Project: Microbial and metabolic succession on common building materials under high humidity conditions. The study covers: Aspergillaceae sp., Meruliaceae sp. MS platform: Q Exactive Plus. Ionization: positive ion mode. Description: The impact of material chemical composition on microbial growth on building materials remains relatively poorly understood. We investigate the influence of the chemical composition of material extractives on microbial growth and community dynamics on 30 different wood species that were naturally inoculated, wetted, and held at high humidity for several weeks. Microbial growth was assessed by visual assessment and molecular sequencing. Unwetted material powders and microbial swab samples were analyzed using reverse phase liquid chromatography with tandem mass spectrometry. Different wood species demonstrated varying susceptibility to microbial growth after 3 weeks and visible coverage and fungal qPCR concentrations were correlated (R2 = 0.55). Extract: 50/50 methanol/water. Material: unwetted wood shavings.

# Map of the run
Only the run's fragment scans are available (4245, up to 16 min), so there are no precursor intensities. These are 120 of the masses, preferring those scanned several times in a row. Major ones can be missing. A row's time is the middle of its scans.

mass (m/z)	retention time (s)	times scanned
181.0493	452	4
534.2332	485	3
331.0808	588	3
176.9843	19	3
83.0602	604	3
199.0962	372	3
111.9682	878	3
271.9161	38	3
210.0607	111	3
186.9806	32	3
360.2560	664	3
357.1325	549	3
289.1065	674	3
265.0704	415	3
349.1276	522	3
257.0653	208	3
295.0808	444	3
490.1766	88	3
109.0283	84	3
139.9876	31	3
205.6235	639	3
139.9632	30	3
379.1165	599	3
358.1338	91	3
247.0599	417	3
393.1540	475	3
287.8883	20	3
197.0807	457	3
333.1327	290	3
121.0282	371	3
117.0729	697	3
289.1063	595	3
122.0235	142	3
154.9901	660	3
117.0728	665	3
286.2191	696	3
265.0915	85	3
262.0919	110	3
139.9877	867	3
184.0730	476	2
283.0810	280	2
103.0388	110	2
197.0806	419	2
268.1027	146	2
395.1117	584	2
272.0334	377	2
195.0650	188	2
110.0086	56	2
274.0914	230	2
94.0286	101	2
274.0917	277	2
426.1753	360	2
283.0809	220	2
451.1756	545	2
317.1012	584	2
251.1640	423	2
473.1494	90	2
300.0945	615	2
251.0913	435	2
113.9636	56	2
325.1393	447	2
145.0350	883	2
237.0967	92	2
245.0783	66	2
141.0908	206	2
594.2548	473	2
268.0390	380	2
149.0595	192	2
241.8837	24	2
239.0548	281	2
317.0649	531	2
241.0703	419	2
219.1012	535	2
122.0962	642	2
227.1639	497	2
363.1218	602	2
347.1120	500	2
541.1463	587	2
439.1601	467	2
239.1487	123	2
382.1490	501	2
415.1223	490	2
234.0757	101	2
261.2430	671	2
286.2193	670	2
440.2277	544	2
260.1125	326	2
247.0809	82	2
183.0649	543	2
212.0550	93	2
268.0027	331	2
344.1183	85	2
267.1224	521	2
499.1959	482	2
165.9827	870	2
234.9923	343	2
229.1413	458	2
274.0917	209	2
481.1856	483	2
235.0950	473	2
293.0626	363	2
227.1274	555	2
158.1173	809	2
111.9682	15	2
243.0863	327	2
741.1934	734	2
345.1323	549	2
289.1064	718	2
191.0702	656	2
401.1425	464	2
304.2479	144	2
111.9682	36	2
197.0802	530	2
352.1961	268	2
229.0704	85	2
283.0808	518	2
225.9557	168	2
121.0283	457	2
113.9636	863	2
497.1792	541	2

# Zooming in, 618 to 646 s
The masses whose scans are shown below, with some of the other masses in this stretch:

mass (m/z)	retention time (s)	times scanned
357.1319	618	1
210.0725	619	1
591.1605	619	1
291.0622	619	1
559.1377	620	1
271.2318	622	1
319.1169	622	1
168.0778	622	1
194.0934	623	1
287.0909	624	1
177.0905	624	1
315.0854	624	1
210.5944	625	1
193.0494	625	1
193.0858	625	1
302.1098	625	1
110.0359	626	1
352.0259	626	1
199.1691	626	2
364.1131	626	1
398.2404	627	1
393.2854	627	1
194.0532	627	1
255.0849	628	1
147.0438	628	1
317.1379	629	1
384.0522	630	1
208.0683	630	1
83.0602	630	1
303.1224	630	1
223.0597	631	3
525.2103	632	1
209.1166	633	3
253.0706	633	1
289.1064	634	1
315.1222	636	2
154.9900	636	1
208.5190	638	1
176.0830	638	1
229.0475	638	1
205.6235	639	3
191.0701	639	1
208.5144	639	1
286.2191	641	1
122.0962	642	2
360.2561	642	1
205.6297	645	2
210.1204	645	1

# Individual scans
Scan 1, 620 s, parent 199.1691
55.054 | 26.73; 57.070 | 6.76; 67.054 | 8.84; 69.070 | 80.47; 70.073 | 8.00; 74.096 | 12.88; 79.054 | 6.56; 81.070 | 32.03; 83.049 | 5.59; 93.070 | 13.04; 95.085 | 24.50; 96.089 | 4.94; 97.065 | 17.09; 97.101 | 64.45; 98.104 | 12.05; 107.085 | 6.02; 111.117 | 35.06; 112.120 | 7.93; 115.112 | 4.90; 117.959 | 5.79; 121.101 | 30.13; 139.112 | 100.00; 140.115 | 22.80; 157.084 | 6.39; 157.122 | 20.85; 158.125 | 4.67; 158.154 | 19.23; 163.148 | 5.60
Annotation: Ion formula C12H23O2+; adduct and structure open. Confidence 1.00.
Peaks:
  163.148 C12H19+
  157.122 C9H17O2+
  139.112 C9H15O+
  121.101 C9H13+
  115.112 C7H15O+
  111.117 C8H15+
  107.085 C8H11+
  97.101 C7H13+
  97.065 C6H9O+
  95.085 C7H11+
  93.070 C7H9+
  83.049 C5H7O+
  81.070 C6H9+
  79.054 C6H7+
  69.070 C5H9+
  67.054 C5H7+
  57.070 C4H9+
  55.054 C4H7+

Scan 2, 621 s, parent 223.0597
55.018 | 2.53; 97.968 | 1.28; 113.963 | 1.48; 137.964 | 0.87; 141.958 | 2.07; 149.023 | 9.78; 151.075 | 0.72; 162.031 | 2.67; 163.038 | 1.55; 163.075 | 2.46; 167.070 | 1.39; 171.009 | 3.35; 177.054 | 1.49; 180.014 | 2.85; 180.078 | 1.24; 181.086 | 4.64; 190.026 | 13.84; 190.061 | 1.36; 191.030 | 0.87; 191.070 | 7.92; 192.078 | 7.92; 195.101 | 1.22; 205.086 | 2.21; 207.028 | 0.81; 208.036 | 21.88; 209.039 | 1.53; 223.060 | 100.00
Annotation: Ion C11H11O5+, likely [M+H]+ of C11H10O5; structure open. Confidence 1.00.
Peaks:
  223.060 C11H11O5+ precursor
  208.036 C10H8O5+•
  190.026 C10H6O4+•
  177.054 C10H9O3+
  167.070 C9H11O3+
  163.038 C9H7O3+
  162.031 C9H6O3+•
  149.023 C8H5O3+
  55.018 C3H3O+

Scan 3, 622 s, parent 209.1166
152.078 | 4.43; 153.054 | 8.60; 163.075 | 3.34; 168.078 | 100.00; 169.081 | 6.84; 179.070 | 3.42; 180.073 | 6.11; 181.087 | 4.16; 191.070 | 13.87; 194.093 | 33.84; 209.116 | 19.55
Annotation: Ion C12H17O3+, likely [M+H]+ of C12H16O3; structure open. Confidence 0.91.
Peaks:
  209.116 C12H17O3+ precursor
  194.093 C11H14O3+•
  181.087 C10H13O3+
  168.078 C9H12O3+•
  153.054 C8H9O3+
Ranked candidates for C12H16O3 [M+H]+:
  Elemicin, C=CCc1cc(OC)c(OC)c(OC)c1, p=0.33
  gamma-Asarone, C=CCc1cc(OC)c(OC)cc1OC, p=0.19
  something else, p=0.48

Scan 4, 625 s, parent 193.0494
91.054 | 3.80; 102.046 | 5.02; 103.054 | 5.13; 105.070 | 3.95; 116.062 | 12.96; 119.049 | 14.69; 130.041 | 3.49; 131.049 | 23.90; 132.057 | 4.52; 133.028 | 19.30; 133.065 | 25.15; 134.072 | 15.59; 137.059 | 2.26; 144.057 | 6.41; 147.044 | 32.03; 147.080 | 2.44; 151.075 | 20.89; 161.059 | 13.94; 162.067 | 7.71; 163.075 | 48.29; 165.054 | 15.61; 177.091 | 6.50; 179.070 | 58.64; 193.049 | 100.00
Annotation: Ion formula C10H9O4+; adduct and structure open.

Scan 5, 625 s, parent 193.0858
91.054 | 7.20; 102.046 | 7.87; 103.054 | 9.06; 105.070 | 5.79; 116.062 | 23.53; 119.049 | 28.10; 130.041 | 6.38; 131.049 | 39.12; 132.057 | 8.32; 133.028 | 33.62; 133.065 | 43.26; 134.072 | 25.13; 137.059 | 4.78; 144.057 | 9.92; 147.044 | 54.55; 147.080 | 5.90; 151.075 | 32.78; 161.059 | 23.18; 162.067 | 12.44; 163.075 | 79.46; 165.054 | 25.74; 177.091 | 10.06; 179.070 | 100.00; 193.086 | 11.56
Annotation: Ion formula C11H13O3+; adduct and structure open. Confidence 0.99.
Peaks:
  193.086 C11H13O3+ precursor
  179.070 C10H11O3+
  165.054 C9H9O3+
  163.075 C10H11O2+
  162.067 C10H10O2+•
  161.059 C10H9O2+
  151.075 C9H11O2+
  147.080 C10H11O+
  147.044 C9H7O2+
  137.059 C8H9O2+
  134.072 C9H10O+•
  133.065 C9H9O+
  133.028 C8H5O2+
  131.049 C9H7O+
  119.049 C8H7O+
  116.062 C9H8+•
  105.070 C8H9+
  103.054 C8H7+
  91.054 C7H7+

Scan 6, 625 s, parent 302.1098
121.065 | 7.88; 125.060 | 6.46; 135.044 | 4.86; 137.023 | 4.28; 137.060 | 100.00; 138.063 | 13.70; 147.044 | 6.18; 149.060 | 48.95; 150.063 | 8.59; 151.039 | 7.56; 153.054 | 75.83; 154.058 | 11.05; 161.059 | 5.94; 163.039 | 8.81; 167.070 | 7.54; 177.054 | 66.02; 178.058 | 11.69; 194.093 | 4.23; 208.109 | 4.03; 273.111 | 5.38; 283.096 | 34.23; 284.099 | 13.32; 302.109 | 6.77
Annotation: Formula: undetermined. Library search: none.

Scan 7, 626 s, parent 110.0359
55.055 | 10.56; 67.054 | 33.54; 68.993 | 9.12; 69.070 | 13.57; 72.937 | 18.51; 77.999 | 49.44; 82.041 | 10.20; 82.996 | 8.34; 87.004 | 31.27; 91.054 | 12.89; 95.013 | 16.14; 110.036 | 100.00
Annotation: Precursor loses CO to 82.041. Low-mass fragments fit 95.013 C5H3O2+, 55.055 C4H7+. Formula: undetermined. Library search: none.

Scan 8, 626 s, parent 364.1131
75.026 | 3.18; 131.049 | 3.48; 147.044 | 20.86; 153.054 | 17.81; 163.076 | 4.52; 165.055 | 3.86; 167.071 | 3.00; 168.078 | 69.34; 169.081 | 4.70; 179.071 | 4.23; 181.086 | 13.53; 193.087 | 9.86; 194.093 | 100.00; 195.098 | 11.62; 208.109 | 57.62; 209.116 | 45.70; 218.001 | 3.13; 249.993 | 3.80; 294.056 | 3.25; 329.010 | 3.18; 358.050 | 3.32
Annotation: Candidate ion formulas, none certain: C16H18N3O7+ 0.52. Top candidate: [M+H]+ of C16H17N3O7. Assuming C16H18N3O7+: assigned product ions: 193.087 C11H13O3+, 181.086 C10H13O3+, 179.071 C10H11O3+, 163.076 C10H11O2+, 153.054 C8H9O3+, 147.044 C9H7O2+. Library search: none.

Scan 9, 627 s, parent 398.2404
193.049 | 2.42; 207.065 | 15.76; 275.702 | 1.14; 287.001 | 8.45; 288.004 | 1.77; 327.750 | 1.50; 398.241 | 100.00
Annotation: Ion C21H33N3NaO3+, likely [M+Na]+ of C21H33N3O3; structure open. Another ion of the same compound would help confirm this. Confidence 0.86.

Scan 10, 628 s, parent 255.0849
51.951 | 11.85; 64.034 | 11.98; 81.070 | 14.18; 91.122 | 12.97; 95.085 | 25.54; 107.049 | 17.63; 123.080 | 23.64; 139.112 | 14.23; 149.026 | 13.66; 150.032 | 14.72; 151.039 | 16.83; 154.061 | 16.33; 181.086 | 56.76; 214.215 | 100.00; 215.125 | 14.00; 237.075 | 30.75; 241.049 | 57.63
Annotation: Precursor loses H2O to 237.075. Low-mass fragments fit 95.085 C7H11+, 81.070 C6H9+. Formula: undetermined. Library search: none.

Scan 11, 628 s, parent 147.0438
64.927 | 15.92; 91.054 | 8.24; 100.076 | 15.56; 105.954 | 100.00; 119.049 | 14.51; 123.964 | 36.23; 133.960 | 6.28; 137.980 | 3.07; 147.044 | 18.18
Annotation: Ion formula C9H7O2+; adduct and structure open. Some main peaks are unassigned, so the spectrum may be mixed.

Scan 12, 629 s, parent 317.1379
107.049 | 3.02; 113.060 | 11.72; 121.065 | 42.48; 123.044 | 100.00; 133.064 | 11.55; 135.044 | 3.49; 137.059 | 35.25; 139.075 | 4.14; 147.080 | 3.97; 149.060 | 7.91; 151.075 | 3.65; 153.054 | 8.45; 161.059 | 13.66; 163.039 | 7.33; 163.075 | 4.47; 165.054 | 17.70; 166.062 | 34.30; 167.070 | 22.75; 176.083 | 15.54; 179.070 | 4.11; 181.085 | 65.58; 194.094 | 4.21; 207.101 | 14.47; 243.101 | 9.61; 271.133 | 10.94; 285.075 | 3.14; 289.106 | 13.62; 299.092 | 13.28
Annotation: Ion formula C18H21O5+; adduct and structure open. Confidence 1.00.
Peaks:
  289.106 C16H17O5+
  271.133 C17H19O3+
  243.101 C15H15O3+
  207.101 C12H15O3+
  181.085 C10H13O3+
  179.070 C10H11O3+
  176.083 C11H12O2+•
  167.070 C9H11O3+
  166.062 C9H10O3+•
  165.054 C9H9O3+
  163.075 C10H11O2+
  163.039 C9H7O3+
  161.059 C10H9O2+
  153.054 C8H9O3+
  149.060 C9H9O2+
  139.075 C8H11O2+
  137.059 C8H9O2+
  133.064 C9H9O+
  123.044 C7H7O2+
  121.065 C8H9O+
  113.060 C6H9O2+

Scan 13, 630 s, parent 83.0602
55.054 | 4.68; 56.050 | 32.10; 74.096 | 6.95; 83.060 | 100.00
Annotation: Ion C4H7N2+, likely [M+H]+ of C4H6N2; structure open. Confidence 0.97.
Peaks:
  83.060 C4H7N2+ precursor
  56.050 C3H6N+
Ranked candidates for C4H6N2 [M+H]+:
  Fomepizole, Cc1cn[nH]c1, p=0.38
  4-methylimidazole, Cc1cnc[nH]1, p=0.07
  something else, p=0.55

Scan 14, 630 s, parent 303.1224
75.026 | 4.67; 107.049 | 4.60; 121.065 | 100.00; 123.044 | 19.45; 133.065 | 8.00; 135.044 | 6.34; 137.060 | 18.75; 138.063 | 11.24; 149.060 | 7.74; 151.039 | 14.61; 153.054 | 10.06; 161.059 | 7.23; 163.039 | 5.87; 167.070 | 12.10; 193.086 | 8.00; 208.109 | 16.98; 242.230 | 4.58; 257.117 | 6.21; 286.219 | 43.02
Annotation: Ion C17H19O5+, likely [M+H]+ of C17H18O5; structure open. Confidence 0.97.
Peaks:
  257.117 C16H17O3+
  208.109 C12H16O3+•
  193.086 C11H13O3+
  167.070 C9H11O3+
  163.039 C9H7O3+
  161.059 C10H9O2+
  153.054 C8H9O3+
  151.039 C8H7O3+
  149.060 C9H9O2+
  137.060 C8H9O2+
  135.044 C8H7O2+
  133.065 C9H9O+
  123.044 C7H7O2+
  121.065 C8H9O+
  107.049 C7H7O+
Ranked candidates for C17H18O5 [M+H]+:
  Odoratol, COc1ccc(CC(O)C(=O)c2ccc(OC)cc2O)cc1, p=0.06
  COc1ccc(C2Oc3cc(OC)ccc3C(O)C2O)cc1, p=0.04
  something else, p=0.90

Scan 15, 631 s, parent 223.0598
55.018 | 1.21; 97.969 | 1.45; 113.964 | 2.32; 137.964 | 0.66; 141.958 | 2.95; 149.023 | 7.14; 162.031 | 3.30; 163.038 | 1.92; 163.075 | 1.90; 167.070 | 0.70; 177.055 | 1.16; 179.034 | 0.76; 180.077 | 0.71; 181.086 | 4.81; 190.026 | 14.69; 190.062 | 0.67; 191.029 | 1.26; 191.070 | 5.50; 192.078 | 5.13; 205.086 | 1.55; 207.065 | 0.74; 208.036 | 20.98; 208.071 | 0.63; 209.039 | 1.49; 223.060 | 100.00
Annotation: Ion C11H11O5+, likely [M+H]+ of C11H10O5; structure open. Confidence 1.00.
Peaks:
  223.060 C11H11O5+ precursor
  208.036 C10H8O5+•
  190.026 C10H6O4+•
  177.055 C10H9O3+
  163.038 C9H7O3+
  162.031 C9H6O3+•
  149.023 C8H5O3+
  55.018 C3H3O+

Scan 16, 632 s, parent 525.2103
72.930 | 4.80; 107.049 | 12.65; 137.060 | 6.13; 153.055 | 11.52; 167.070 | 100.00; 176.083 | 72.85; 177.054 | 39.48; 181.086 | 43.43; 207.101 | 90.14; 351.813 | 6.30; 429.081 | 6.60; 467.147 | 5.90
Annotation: Candidate ion formulas, none certain: C29H33O9+ 0.31. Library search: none.

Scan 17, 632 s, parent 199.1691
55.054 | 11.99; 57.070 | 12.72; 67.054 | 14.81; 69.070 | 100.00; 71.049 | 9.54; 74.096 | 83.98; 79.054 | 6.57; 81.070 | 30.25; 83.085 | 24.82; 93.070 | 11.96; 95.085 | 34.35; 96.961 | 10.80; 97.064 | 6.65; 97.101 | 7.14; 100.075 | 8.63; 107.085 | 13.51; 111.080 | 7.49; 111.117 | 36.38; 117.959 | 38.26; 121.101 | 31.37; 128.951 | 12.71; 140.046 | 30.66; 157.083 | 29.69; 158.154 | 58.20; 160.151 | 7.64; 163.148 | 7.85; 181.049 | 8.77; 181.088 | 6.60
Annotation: Ion C12H23O2+, likely [M+H]+ of C12H22O2; structure open. Confidence 0.92.
Peaks:
  163.148 C12H19+
  121.101 C9H13+
  111.117 C8H15+
  111.080 C7H11O+
  107.085 C8H11+
  97.101 C7H13+
  97.064 C6H9O+
  95.085 C7H11+
  93.070 C7H9+
  83.085 C6H11+
  81.070 C6H9+
  79.054 C6H7+
  71.049 C4H7O+
  69.070 C5H9+
  67.054 C5H7+
  57.070 C4H9+
  55.054 C4H7+

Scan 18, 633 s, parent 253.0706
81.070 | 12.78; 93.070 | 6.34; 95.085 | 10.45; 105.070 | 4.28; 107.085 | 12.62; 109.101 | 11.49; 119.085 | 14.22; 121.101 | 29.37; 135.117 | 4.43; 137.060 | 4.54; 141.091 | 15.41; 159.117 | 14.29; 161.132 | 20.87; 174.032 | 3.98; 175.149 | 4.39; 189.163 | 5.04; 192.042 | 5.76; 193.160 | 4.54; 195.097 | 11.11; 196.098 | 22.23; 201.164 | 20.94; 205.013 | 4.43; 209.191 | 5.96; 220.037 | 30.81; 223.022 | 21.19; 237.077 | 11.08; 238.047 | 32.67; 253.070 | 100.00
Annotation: Best ion formula, uncertain: C12H13O6+. Confidence 0.60.
Peaks:
  253.070 C12H13O6+ precursor
  238.047 C11H10O6+•
  223.022 C10H7O6+
  220.037 C11H8O5+•
  192.042 C10H8O4+•
  174.032 C10H6O3+•
  137.060 C8H9O2+
  121.101 C9H13+
  119.085 C9H11+
  107.085 C8H11+
  105.070 C8H9+
  93.070 C7H9+
  81.070 C6H9+
Ranked candidates for C12H12O6 [M+H]+:
  5-hydroxy-2,6,7-trimethoxychromen-4-one, COc1cc(=O)c2c(O)c(OC)c(OC)cc2o1, p=0.05
  8-hydroxy-5,6,7-trimethoxychromen-2-one, COc1c(OC)c(O)c2oc(=O)ccc2c1OC, p=0.05
  something else, p=0.90

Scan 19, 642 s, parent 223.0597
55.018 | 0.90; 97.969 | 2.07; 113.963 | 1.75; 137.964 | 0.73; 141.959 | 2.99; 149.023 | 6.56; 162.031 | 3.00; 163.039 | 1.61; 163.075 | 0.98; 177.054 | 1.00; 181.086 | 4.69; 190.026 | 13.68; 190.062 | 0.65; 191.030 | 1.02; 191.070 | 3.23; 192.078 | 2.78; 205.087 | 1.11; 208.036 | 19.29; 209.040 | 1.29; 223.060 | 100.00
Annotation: Ion C11H11O5+, likely [M+H]+ of C11H10O5; structure open. Confidence 1.00.
Peaks:
  223.060 C11H11O5+ precursor
  208.036 C10H8O5+•
  190.026 C10H6O4+•
  177.054 C10H9O3+
  163.039 C9H7O3+
  162.031 C9H6O3+•
  149.023 C8H5O3+
  55.018 C3H3O+

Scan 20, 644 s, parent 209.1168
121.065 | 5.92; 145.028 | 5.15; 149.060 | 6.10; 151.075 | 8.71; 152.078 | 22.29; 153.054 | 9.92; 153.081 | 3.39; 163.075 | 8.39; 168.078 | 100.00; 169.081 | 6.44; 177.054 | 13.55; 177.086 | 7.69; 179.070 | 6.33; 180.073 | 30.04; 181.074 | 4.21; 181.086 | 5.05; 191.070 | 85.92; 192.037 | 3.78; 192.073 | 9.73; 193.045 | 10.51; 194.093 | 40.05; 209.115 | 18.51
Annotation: Ion C12H17O3+, likely [M+H]+ of C12H16O3; structure open.

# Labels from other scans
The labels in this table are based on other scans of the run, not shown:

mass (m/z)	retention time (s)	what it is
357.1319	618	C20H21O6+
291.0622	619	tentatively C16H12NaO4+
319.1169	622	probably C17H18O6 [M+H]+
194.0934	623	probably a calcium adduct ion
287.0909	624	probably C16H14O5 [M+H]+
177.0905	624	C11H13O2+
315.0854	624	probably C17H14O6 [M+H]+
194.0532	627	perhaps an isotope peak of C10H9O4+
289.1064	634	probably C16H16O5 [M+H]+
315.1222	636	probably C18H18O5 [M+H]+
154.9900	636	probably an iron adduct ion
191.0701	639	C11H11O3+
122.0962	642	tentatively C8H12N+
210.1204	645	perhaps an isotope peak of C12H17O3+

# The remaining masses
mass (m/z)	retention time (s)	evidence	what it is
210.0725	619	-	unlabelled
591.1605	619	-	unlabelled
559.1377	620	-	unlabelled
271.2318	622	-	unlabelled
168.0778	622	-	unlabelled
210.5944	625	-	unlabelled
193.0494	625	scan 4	probably C10H9O4+
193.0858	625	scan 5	C11H13O3+
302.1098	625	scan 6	unlabelled
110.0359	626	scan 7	unlabelled
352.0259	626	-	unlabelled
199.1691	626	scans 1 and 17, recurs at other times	probably C12H22O2 [M+H]+ (perhaps background, or a peak's tail)
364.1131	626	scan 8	unlabelled
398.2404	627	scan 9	probably C21H33N3O3 [M+Na]+
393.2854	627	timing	probably [M+NH4]+ of the molecule that gives 398.2404 (C21H33N3O3)
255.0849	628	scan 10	unlabelled
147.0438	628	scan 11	probably C9H7O2+ (the spectrum may be mixed)
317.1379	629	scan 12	C18H21O5+
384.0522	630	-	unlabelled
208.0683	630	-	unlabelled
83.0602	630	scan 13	probably C4H6N2 [M+H]+
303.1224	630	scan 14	probably C17H18O5 [M+H]+
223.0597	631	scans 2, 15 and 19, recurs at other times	probably C11H10O5 [M+H]+ (perhaps background, or a peak's tail)
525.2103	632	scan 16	unlabelled
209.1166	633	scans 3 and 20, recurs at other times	probably C12H16O3 [M+H]+ (perhaps background, or a peak's tail)
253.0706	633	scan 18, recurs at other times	tentatively C12H13O6+ (perhaps background, or a peak's tail)
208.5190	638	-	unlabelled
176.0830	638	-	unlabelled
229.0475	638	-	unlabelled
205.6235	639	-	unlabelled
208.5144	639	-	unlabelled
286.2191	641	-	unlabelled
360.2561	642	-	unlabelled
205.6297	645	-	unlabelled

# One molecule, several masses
- At 627 s, 2 masses probably come from one molecule, C21H33N3O3: 398.2404 [M+Na]+ and 393.2854 [M+NH4]+.